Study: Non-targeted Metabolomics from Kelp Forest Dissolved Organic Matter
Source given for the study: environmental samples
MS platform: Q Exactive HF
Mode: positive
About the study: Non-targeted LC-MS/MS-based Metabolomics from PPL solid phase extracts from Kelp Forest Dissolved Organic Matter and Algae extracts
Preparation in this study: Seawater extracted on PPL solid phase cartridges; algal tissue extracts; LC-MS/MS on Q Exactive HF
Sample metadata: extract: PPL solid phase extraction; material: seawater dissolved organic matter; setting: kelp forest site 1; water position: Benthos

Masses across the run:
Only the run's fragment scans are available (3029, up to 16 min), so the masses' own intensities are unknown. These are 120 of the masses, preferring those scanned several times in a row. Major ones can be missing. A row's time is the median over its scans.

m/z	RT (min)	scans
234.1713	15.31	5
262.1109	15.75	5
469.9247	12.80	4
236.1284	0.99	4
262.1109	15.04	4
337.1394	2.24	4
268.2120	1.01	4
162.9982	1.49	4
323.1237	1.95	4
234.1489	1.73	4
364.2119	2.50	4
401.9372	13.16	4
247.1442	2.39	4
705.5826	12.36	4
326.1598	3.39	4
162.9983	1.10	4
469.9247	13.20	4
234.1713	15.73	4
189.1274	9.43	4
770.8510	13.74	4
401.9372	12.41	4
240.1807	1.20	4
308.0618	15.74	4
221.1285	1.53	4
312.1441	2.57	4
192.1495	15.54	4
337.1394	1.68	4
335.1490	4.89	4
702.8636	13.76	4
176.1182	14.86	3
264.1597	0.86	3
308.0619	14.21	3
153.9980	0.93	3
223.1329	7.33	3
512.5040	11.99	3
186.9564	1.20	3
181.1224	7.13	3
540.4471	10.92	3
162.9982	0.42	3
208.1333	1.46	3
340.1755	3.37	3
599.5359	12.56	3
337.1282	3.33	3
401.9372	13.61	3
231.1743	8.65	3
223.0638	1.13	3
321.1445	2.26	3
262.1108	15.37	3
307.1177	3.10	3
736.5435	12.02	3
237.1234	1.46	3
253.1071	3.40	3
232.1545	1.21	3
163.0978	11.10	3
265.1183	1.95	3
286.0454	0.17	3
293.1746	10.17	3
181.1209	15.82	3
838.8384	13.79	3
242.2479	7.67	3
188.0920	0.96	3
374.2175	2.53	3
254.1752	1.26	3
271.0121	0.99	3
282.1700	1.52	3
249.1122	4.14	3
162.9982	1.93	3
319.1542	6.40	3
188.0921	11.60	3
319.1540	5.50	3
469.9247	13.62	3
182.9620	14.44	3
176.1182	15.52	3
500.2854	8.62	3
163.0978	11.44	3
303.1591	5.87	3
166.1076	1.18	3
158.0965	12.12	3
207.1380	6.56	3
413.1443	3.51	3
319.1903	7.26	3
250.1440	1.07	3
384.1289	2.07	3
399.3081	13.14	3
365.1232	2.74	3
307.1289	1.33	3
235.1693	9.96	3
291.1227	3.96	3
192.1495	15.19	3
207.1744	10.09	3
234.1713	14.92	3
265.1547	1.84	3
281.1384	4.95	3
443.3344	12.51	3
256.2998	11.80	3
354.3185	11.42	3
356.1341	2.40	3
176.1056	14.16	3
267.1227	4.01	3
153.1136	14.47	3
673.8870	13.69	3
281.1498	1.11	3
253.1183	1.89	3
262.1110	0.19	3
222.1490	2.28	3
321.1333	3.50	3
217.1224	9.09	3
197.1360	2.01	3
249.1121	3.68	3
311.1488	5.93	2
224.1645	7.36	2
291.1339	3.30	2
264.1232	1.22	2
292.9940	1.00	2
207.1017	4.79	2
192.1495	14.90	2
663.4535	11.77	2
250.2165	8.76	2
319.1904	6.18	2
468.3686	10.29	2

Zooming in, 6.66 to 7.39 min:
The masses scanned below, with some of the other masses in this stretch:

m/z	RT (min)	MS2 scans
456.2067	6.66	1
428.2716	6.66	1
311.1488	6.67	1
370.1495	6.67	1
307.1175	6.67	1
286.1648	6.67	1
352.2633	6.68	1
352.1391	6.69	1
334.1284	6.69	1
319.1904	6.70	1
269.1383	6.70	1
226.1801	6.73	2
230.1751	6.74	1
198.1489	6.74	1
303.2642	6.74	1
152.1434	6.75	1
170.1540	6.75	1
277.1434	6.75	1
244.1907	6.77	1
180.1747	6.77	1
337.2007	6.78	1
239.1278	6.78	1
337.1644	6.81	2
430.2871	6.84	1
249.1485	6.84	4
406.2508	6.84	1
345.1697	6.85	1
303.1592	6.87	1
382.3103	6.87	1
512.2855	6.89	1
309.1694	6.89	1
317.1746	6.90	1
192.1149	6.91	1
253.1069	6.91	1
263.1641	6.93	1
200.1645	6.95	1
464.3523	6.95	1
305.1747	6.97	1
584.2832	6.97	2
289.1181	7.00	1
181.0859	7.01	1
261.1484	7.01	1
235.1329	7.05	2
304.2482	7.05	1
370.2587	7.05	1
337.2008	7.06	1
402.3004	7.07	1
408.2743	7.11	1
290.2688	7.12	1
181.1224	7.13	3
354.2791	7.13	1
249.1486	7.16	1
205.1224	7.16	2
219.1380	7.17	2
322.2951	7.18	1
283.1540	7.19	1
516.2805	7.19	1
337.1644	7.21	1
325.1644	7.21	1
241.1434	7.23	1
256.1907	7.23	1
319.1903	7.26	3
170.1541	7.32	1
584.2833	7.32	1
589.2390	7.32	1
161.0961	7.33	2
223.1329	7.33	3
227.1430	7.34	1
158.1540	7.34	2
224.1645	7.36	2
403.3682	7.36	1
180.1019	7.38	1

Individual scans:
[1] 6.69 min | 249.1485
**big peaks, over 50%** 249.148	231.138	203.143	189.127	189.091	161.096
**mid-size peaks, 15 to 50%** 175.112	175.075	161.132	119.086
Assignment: C15H21O3+; most likely C15H20O3 as [M+H]+. No structure assigned.
Peak assignments: 249.148 C15H21O3+ (precursor); 231.138 C15H19O2+ loss of H2O; 203.143 C14H19O+ loss of CH2O2; 189.127 C13H17O+ loss of C2H4O2; 189.091 C12H13O2+ loss of C3H8O; 175.112 C12H15O+ loss of C3H6O2; 175.075 C11H11O2+ loss of C4H10O; 161.132 C12H17+ loss of C3H4O3; 161.096 C11H13O+ loss of C4H8O2; 119.086 C9H11+

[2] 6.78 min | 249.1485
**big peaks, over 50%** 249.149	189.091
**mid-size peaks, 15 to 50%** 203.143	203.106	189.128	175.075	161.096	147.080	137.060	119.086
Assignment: C15H21O3+; most likely C15H20O3 as [M+H]+. No structure assigned.
Peak assignments: 249.149 C15H21O3+ (precursor); 203.143 C14H19O+ loss of CH2O2; 203.106 C13H15O2+ loss of C2H6O; 189.128 C13H17O+ loss of C2H4O2; 189.091 C12H13O2+ loss of C3H8O; 175.075 C11H11O2+ loss of C4H10O; 161.096 C11H13O+ loss of C4H8O2; 147.080 C10H11O+; 137.060 C8H9O2+; 119.086 C9H11+

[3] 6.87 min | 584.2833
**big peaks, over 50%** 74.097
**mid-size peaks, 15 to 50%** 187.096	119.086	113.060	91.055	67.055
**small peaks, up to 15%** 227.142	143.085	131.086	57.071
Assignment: By mass alone: 143.085 C11H11+, 131.086 C10H11+, 119.086 C9H11+, 113.060 C6H9O2+, 91.055 C7H7+, 74.097 C4H12N+, 67.055 C5H7+. Formula: undetermined. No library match.

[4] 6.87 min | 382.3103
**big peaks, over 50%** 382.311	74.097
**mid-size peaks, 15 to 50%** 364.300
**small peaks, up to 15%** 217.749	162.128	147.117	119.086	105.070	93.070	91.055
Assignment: Ion formula C26H40NO+; adduct and structure open.
Peak assignments: 382.311 C26H40NO+ (precursor); 364.300 C26H38N+ loss of H2O; 162.128 C11H16N+; 147.117 C11H15+; 119.086 C9H11+; 105.070 C8H9+; 93.070 C7H9+; 91.055 C7H7+; 74.097 C4H12N+

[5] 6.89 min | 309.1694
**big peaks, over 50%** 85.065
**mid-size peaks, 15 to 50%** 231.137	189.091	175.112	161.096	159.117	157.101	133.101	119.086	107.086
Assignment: Ion formula C17H25O5+; adduct and structure open.
Peak assignments: 189.091 C12H13O2+; 175.112 C12H15O+; 161.096 C11H13O+; 159.117 C12H15+; 133.101 C10H13+; 119.086 C9H11+; 107.086 C8H11+; 85.065 C5H9O+

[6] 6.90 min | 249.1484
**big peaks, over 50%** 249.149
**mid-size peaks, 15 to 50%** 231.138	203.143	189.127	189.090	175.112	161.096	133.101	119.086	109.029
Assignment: C15H21O3+; most likely C15H20O3 as [M+H]+. No structure assigned.
Peak assignments: 249.149 C15H21O3+ (precursor); 231.138 C15H19O2+ loss of H2O; 203.143 C14H19O+ loss of CH2O2; 189.127 C13H17O+ loss of C2H4O2; 175.112 C12H15O+ loss of C3H6O2; 161.096 C11H13O+ loss of C4H8O2; 133.101 C10H13+; 119.086 C9H11+; 109.029 C6H5O2+

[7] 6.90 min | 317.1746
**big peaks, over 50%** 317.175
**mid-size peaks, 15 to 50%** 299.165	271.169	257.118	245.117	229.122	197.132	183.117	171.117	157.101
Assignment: Ion formula C19H25O4+; adduct and structure open.
Peak assignments: 317.175 C19H25O4+ (precursor); 299.165 C19H23O3+ loss of H2O; 271.169 C18H23O2+ loss of CH2O2; 257.118 C16H17O3+ loss of C3H8O; 229.122 C15H17O2+ loss of C4H8O2; 197.132 C15H17+; 183.117 C14H15+; 171.117 C13H15+; 157.101 C12H13+

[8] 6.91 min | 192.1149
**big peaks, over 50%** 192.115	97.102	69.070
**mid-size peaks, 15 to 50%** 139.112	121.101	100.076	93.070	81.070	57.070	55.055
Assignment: By mass alone: 139.112 C9H15O+, 121.101 C9H13+, 100.076 C5H10NO+, 97.102 C7H13+, 93.070 C7H9+, 81.070 C6H9+, 69.070 C5H9+, 57.070 C4H9+. Formula: undetermined. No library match.

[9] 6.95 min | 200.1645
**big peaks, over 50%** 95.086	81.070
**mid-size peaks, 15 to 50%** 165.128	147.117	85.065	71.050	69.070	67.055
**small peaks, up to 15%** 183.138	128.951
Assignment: Ion formula C11H22NO2+; adduct and structure open.
Peak assignments: 183.138 C11H19O2+ loss of NH3; 165.128 C11H17O+ loss of H2O + NH3; 147.117 C11H15+ loss of 2 H2O + NH3; 95.086 C7H11+; 85.065 C5H9O+; 81.070 C6H9+; 71.050 C4H7O+; 69.070 C5H9+; 67.055 C5H7+

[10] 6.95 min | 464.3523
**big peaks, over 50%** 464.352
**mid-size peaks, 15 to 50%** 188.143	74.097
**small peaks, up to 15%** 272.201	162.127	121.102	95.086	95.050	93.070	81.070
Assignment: Best ion formula, uncertain: C31H46NO2+.
Peak assignments: 464.352 C31H46NO2+ (precursor); 272.201 C18H26NO+; 188.143 C13H18N+; 162.127 C11H16N+; 121.102 C9H13+; 95.086 C7H11+; 95.050 C6H7O+; 93.070 C7H9+; 81.070 C6H9+; 74.097 C4H12N+

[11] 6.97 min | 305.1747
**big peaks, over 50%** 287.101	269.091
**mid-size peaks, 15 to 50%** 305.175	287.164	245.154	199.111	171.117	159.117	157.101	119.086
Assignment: Ion formula C18H25O4+; adduct and structure open.
Peak assignments: 305.175 C18H25O4+ (precursor); 245.154 C16H21O2+ loss of C2H4O2; 171.117 C13H15+; 159.117 C12H15+; 157.101 C12H13+; 119.086 C9H11+

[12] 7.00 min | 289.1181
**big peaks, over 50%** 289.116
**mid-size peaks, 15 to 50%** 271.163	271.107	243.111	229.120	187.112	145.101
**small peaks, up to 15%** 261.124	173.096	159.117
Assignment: Neutral losses: CO to 261.124. By mass alone: 159.117 C12H15+, 145.101 C11H13+. Formula: undetermined. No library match.

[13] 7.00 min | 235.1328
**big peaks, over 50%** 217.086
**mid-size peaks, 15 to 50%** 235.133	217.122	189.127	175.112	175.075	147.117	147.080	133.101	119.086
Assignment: C14H19O3+; most likely C14H18O3 as [M+H]+. No structure assigned.
Peak assignments: 235.133 C14H19O3+ (precursor); 217.122 C14H17O2+ loss of H2O; 189.127 C13H17O+ loss of CH2O2; 175.112 C12H15O+ loss of C2H4O2; 175.075 C11H11O2+ loss of C3H8O; 147.117 C11H15+ loss of C3H4O3; 147.080 C10H11O+ loss of C4H8O2; 133.101 C10H13+; 119.086 C9H11+

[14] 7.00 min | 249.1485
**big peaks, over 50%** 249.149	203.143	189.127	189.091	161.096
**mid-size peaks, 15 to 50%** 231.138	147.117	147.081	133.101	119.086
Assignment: C15H21O3+; most likely C15H20O3 as [M+H]+. No structure assigned.
Peak assignments: 249.149 C15H21O3+ (precursor); 231.138 C15H19O2+ loss of H2O; 203.143 C14H19O+ loss of CH2O2; 189.127 C13H17O+ loss of C2H4O2; 189.091 C12H13O2+ loss of C3H8O; 161.096 C11H13O+ loss of C4H8O2; 147.117 C11H15+; 147.081 C10H11O+; 133.101 C10H13+; 119.086 C9H11+

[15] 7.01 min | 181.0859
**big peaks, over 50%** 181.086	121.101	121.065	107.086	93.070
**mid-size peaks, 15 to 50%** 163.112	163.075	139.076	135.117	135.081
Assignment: Ion formula C10H13O3+; adduct and structure open.
Peak assignments: 181.086 C10H13O3+ (precursor); 163.075 C10H11O2+ loss of H2O; 139.076 C8H11O2+ loss of C2H2O; 135.081 C9H11O+ loss of CH2O2; 121.065 C8H9O+ loss of C2H4O2; 107.086 C8H11+ loss of C2H2O3; 93.070 C7H9+ loss of C3H4O3

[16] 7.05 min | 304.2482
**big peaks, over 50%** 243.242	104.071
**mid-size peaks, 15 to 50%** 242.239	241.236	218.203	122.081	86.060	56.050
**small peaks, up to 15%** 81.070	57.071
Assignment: C16H34NO4+; most likely C16H33NO4 as [M+H]+. No structure assigned.
Structure candidates for C16H33NO4 [M+H]+, most likely first: N-(2,3,4-trihydroxybutyl)dodecanamide, CCCCCCCCCCCC(=O)NCC(O)C(O)CO: 0.10; N-[1,3-dihydroxy-2-(hydroxymethyl)propan-2-yl]dodecanamide, CCCCCCCCCCCC(=O)NC(CO)(CO)CO: 0.08; [2-amino-3-hydroxy-2-(hydroxymethyl)propyl] dodecanoate, CCCCCCCCCCCC(=O)OCC(N)(CO)CO: 0.04; none of these: 0.78
Peak assignments: 122.081 C4H12NO3+; 104.071 C4H10NO2+; 86.060 C4H8NO+; 81.070 C6H9+; 57.071 C4H9+; 56.050 C3H6N+

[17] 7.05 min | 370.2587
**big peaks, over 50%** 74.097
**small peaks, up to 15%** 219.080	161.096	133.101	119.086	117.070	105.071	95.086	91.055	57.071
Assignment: Ion formula C20H36NO5+; adduct and structure open.
Peak assignments: 161.096 C11H13O+; 133.101 C10H13+; 119.086 C9H11+; 117.070 C9H9+; 105.071 C8H9+; 95.086 C7H11+; 91.055 C7H7+; 57.071 C4H9+

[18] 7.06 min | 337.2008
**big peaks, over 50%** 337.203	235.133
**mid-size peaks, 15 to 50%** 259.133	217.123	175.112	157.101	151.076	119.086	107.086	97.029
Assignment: Ion formula C19H29O5+; adduct and structure open.
Peak assignments: 337.203 C19H29O5+ (precursor); 259.133 C16H19O3+; 235.133 C14H19O3+; 217.123 C14H17O2+; 175.112 C12H15O+; 157.101 C12H13+; 151.076 C9H11O2+; 119.086 C9H11+; 107.086 C8H11+; 97.029 C5H5O2+

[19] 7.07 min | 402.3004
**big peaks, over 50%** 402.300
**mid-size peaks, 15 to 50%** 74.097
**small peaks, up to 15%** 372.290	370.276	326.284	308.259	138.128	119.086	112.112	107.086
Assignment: Ion formula C25H40NO3+; adduct and structure open.
Peak assignments: 402.300 C25H40NO3+ (precursor); 372.290 C24H38NO2+ loss of CH2O; 370.276 C24H36NO2+ loss of CH4O; 326.284 C23H36N+ loss of C2H4O3; 308.259 C19H34NO2+ loss of C6H6O; 138.128 C9H16N+; 119.086 C9H11+; 112.112 C7H14N+; 107.086 C8H11+; 74.097 C4H12N+

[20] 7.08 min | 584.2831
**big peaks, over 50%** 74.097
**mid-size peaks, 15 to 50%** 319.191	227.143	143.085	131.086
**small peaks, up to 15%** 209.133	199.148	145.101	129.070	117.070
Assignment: By mass alone: 145.101 C11H13+, 143.085 C11H11+, 131.086 C10H11+, 129.070 C10H9+, 117.070 C9H9+, 74.097 C4H12N+. Ranked ion formulas (unconfirmed): C25H47NO12P+, score 0.40; C30H43NNaO9+, score 0.11. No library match.

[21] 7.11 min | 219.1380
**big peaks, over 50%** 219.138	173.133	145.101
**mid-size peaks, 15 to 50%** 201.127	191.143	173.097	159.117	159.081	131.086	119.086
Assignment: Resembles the [M+H-H2O]+ spectrum of parthenolide (C=C1C(=O)OC2C1CCC(C)=CCCC1(C)OC21, m/z 231.1380); the precursor differs by -C. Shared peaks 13, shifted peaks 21. Ion formula C14H19O2+. The scaffold is a hypothesis.
Peak assignments: 219.138 C14H19O2+ (precursor); 201.127 C14H17O+ loss of H2O; 191.143 C13H19O+ loss of CO; 173.133 C13H17+ loss of CH2O2; 173.097 C12H13O+ loss of C2H6O; 159.117 C12H15+ loss of C2H4O2; 159.081 C11H11O+ loss of C3H8O; 145.101 C11H13+ loss of C3H6O2; 131.086 C10H11+ loss of C4H8O2; 119.086 C9H11+

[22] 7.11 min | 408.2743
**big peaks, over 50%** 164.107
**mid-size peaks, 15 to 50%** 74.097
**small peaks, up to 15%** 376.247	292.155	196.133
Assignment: Best ion formula, uncertain: C23H38NO5+.
Peak assignments: 292.155 C16H22NO4+; 196.133 C11H18NO2+; 164.107 C10H14NO+; 74.097 C4H12N+

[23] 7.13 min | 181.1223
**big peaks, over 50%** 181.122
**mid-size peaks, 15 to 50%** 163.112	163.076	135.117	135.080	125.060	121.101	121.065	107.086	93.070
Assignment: C11H16O2, [M+H]+: Dihydroactinidiolide or an isomer (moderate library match). CC1(C)CCCC2(C)OC(=O)C=C12.
Peak assignments: 181.122 C11H17O2+ (precursor); 163.112 C11H15O+ loss of H2O; 135.117 C10H15+ loss of CH2O2; 125.060 C7H9O2+ loss of C4H8; 121.101 C9H13+ loss of C2H4O2; 121.065 C8H9O+ loss of C3H8O; 107.086 C8H11+ loss of C3H6O2; 93.070 C7H9+ loss of C4H8O2

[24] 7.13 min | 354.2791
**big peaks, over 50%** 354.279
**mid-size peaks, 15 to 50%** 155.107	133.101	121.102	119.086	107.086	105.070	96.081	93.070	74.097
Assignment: Ion formula C24H36NO+; adduct and structure open.
Peak assignments: 354.279 C24H36NO+ (precursor); 133.101 C10H13+; 121.102 C9H13+; 119.086 C9H11+; 107.086 C8H11+; 105.070 C8H9+; 96.081 C6H10N+; 93.070 C7H9+; 74.097 C4H12N+

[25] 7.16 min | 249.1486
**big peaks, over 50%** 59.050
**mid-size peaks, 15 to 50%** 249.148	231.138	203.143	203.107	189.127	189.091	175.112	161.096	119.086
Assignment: C15H21O3+; most likely C15H20O3 as [M+H]+. No structure assigned.
Peak assignments: 249.148 C15H21O3+ (precursor); 231.138 C15H19O2+ loss of H2O; 203.143 C14H19O+ loss of CH2O2; 203.107 C13H15O2+ loss of C2H6O; 189.127 C13H17O+ loss of C2H4O2; 189.091 C12H13O2+ loss of C3H8O; 175.112 C12H15O+ loss of C3H6O2; 161.096 C11H13O+ loss of C4H8O2; 119.086 C9H11+; 59.050 C3H7O+

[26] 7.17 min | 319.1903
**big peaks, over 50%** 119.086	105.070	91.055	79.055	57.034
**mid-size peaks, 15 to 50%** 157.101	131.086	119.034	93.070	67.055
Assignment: Ion formula C19H27O4+; adduct and structure open.
Peak assignments: 157.101 C12H13+; 131.086 C10H11+; 119.086 C9H11+; 119.034 C4H7O4+; 105.070 C8H9+; 93.070 C7H9+; 91.055 C7H7+; 79.055 C6H7+; 67.055 C5H7+; 57.034 C3H5O+

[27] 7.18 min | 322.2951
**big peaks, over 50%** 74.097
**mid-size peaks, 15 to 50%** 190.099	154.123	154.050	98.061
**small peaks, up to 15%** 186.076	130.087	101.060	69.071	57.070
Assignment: By mass alone: 101.060 C5H9O2+, 98.061 C5H8NO+, 74.097 C4H12N+, 69.071 C5H9+, 57.070 C4H9+. Formula: undetermined. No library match.

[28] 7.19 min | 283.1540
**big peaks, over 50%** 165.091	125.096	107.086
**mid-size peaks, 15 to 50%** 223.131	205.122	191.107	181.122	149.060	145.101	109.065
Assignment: C15H23O5+; most likely C15H22O5 as [M+H]+. No structure assigned.
Peak assignments: 205.122 C13H17O2+ loss of C2H6O3; 191.107 C12H15O2+ loss of C3H8O3; 181.122 C11H17O2+; 165.091 C10H13O2+; 149.060 C9H9O2+; 145.101 C11H13+; 125.096 C8H13O+; 109.065 C7H9O+; 107.086 C8H11+

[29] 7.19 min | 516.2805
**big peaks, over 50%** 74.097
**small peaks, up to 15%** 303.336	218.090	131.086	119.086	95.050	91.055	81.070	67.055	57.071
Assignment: By mass alone: 119.086 C9H11+, 91.055 C7H7+, 74.097 C4H12N+. Formula: undetermined. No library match.

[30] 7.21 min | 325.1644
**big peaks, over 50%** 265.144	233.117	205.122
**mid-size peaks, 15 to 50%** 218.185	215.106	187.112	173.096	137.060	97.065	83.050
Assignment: C17H25O6+; most likely C17H24O6 as [M+H]+. No structure assigned.
Peak assignments: 265.144 C15H21O4+ loss of C2H4O2; 233.117 C14H17O3+ loss of C3H8O3; 215.106 C14H15O2+; 205.122 C13H17O2+; 187.112 C13H15O+; 173.096 C12H13O+; 137.060 C8H9O2+; 97.065 C6H9O+; 83.050 C5H7O+

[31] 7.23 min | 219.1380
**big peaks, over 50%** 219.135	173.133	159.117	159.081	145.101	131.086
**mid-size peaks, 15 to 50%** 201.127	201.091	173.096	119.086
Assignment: Neutral losses: H2O to 201.127, CH2O2 to 173.133, C2H6O to 173.096, C2H4O2 to 159.117. Ranked ion formulas (unconfirmed): C14H19O2+, score 0.92. Assuming C14H19O2+: assigned ions: 201.127 C14H17O+, 173.133 C13H17+, 173.096 C12H13O+, 159.117 C12H15+, 159.081 C11H11O+, 145.101 C11H13+, 131.086 C10H11+, 119.086 C9H11+. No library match.

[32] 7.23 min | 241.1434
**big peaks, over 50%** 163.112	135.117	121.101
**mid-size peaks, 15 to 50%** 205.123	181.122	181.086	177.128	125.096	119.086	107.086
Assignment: C13H21O4+; most likely C13H20O4 as [M+H]+. No structure assigned.
Peak assignments: 205.123 C13H17O2+ loss of 2 H2O; 181.122 C11H17O2+ loss of C2H4O2; 181.086 C10H13O3+ loss of C3H8O; 177.128 C12H17O+ loss of CH2O2 + H2O; 163.112 C11H15O+ loss of C2H6O3; 135.117 C10H15+; 125.096 C8H13O+; 121.101 C9H13+; 119.086 C9H11+; 107.086 C8H11+

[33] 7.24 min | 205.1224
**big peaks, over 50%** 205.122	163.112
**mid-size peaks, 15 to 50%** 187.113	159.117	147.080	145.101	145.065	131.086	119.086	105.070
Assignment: Ion formula C13H17O2+; adduct and structure open.
Peak assignments: 205.122 C13H17O2+ (precursor); 187.113 C13H15O+ loss of H2O; 163.112 C11H15O+ loss of C2H2O; 159.117 C12H15+ loss of CH2O2; 147.080 C10H11O+ loss of C3H6O; 145.101 C11H13+ loss of C2H4O2; 145.065 C10H9O+ loss of C3H8O; 131.086 C10H11+ loss of C3H6O2; 119.086 C9H11+ loss of C4H6O2; 105.070 C8H9+

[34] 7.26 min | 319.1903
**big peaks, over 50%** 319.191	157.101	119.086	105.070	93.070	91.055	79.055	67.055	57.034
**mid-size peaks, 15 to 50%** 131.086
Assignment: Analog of 9-hydroxy-1,4a-dimethyl-7-propan-2-yl-2,3,4,9,10,10a-hexahydrophenanthrene-1-carboxylic acid (CC(C)c1ccc2c(c1)C(O)CC1C(C)(C(=O)O)CCCC21C); mass difference +1.9793, +O -CH2. (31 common, 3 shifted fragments) Ion C19H27O4+, neutral C19H26O4. Treat the relationship as a lead only.
Peak assignments: 319.191 C19H27O4+ (precursor); 157.101 C12H13+; 131.086 C10H11+; 119.086 C9H11+; 105.070 C8H9+; 93.070 C7H9+; 91.055 C7H7+; 79.055 C6H7+; 67.055 C5H7+; 57.034 C3H5O+

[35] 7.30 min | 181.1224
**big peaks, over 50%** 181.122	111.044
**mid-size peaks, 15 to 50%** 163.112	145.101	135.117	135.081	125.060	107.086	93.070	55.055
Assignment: C11H17O2+; most likely C11H16O2 as [M+H]+. No structure assigned.
Peak assignments: 181.122 C11H17O2+ (precursor); 163.112 C11H15O+ loss of H2O; 145.101 C11H13+ loss of 2 H2O; 135.117 C10H15+ loss of CH2O2; 135.081 C9H11O+ loss of C2H6O; 125.060 C7H9O2+ loss of C4H8; 111.044 C6H7O2+ loss of C5H10; 107.086 C8H11+ loss of C3H6O2; 93.070 C7H9+ loss of C4H8O2; 55.055 C4H7+

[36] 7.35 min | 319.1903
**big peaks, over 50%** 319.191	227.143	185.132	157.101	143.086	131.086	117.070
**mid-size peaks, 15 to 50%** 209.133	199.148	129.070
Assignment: Ion formula C19H27O4+; adduct and structure open.
Peak assignments: 319.191 C19H27O4+ (precursor); 227.143 C16H19O+ loss of C3H8O3; 209.133 C16H17+; 199.148 C15H19+; 185.132 C14H17+; 157.101 C12H13+; 143.086 C11H11+; 131.086 C10H11+; 129.070 C10H9+; 117.070 C9H9+

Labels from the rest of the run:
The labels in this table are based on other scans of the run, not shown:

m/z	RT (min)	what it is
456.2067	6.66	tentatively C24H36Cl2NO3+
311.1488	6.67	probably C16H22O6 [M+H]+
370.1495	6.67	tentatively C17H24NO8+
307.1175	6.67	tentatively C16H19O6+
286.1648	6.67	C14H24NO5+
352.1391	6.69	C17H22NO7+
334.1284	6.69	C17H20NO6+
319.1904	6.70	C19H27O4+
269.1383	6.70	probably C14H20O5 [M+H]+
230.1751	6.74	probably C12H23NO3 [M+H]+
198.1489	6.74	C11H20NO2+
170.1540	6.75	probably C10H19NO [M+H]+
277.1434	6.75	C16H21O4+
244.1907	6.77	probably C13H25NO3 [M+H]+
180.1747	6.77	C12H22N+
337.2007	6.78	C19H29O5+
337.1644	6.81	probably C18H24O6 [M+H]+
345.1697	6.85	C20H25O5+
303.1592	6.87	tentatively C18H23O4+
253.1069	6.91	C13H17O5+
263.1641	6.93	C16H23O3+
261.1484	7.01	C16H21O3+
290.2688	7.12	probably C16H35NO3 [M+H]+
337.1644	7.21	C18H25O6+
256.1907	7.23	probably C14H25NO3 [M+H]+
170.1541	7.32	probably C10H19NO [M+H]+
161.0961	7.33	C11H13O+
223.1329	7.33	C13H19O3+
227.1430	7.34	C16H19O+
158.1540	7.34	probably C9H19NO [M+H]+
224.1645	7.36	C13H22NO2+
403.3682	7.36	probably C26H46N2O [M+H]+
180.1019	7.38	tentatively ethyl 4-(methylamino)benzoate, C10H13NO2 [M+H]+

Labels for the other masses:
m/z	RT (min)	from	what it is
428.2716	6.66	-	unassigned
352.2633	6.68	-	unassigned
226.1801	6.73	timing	probably [M+H-H2O]+ of the molecule that gives 244.1907 (C13H25NO3)
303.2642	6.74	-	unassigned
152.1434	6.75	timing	probably [M+H-H2O]+ of the molecule that gives 170.1540 (C10H19NO)
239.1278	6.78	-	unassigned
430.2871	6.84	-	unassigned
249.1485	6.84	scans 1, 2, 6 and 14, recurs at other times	probably C15H20O3 [M+H]+ (perhaps background, or a peak's tail)
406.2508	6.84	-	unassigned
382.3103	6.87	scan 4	C26H40NO+
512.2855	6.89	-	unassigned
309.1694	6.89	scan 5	C17H25O5+
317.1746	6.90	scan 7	C19H25O4+
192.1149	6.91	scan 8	unassigned
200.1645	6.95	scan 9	C11H22NO2+
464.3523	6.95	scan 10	tentatively C31H46NO2+
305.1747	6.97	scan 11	C18H25O4+
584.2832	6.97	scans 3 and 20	unassigned
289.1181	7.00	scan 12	unassigned
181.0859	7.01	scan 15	C10H13O3+
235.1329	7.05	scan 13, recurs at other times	probably C14H18O3 [M+H]+ (perhaps background, or a peak's tail)
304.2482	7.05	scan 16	probably C16H33NO4 [M+H]+
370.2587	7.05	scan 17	C20H36NO5+
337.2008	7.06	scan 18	C19H29O5+
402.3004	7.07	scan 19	C25H40NO3+
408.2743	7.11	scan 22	tentatively C23H38NO5+
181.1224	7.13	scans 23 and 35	tentatively Dihydroactinidiolide or an isomer, C11H16O2 [M+H]+
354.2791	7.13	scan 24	C24H36NO+
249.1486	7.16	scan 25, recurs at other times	probably C15H20O3 [M+H]+ (perhaps background, or a peak's tail)
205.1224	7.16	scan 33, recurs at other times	C13H17O2+ (perhaps background, or a peak's tail)
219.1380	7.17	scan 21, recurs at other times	C14H19O2+ (perhaps background, or a peak's tail)
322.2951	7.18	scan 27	unassigned
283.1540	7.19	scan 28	probably C15H22O5 [M+H]+
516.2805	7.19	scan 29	unassigned
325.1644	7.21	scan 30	probably C17H24O6 [M+H]+
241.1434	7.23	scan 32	probably C13H20O4 [M+H]+
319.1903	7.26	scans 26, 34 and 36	C19H27O4+
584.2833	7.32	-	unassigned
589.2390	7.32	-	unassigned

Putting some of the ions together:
- At 6.75 min, 2 masses probably come from one molecule, C10H19NO: 170.1540 [M+H]+ and 152.1434 [M+H-H2O]+.
- At 6.77 min, 2 masses probably come from one molecule, C13H25NO3: 244.1907 [M+H]+ and 226.1801 [M+H-H2O]+.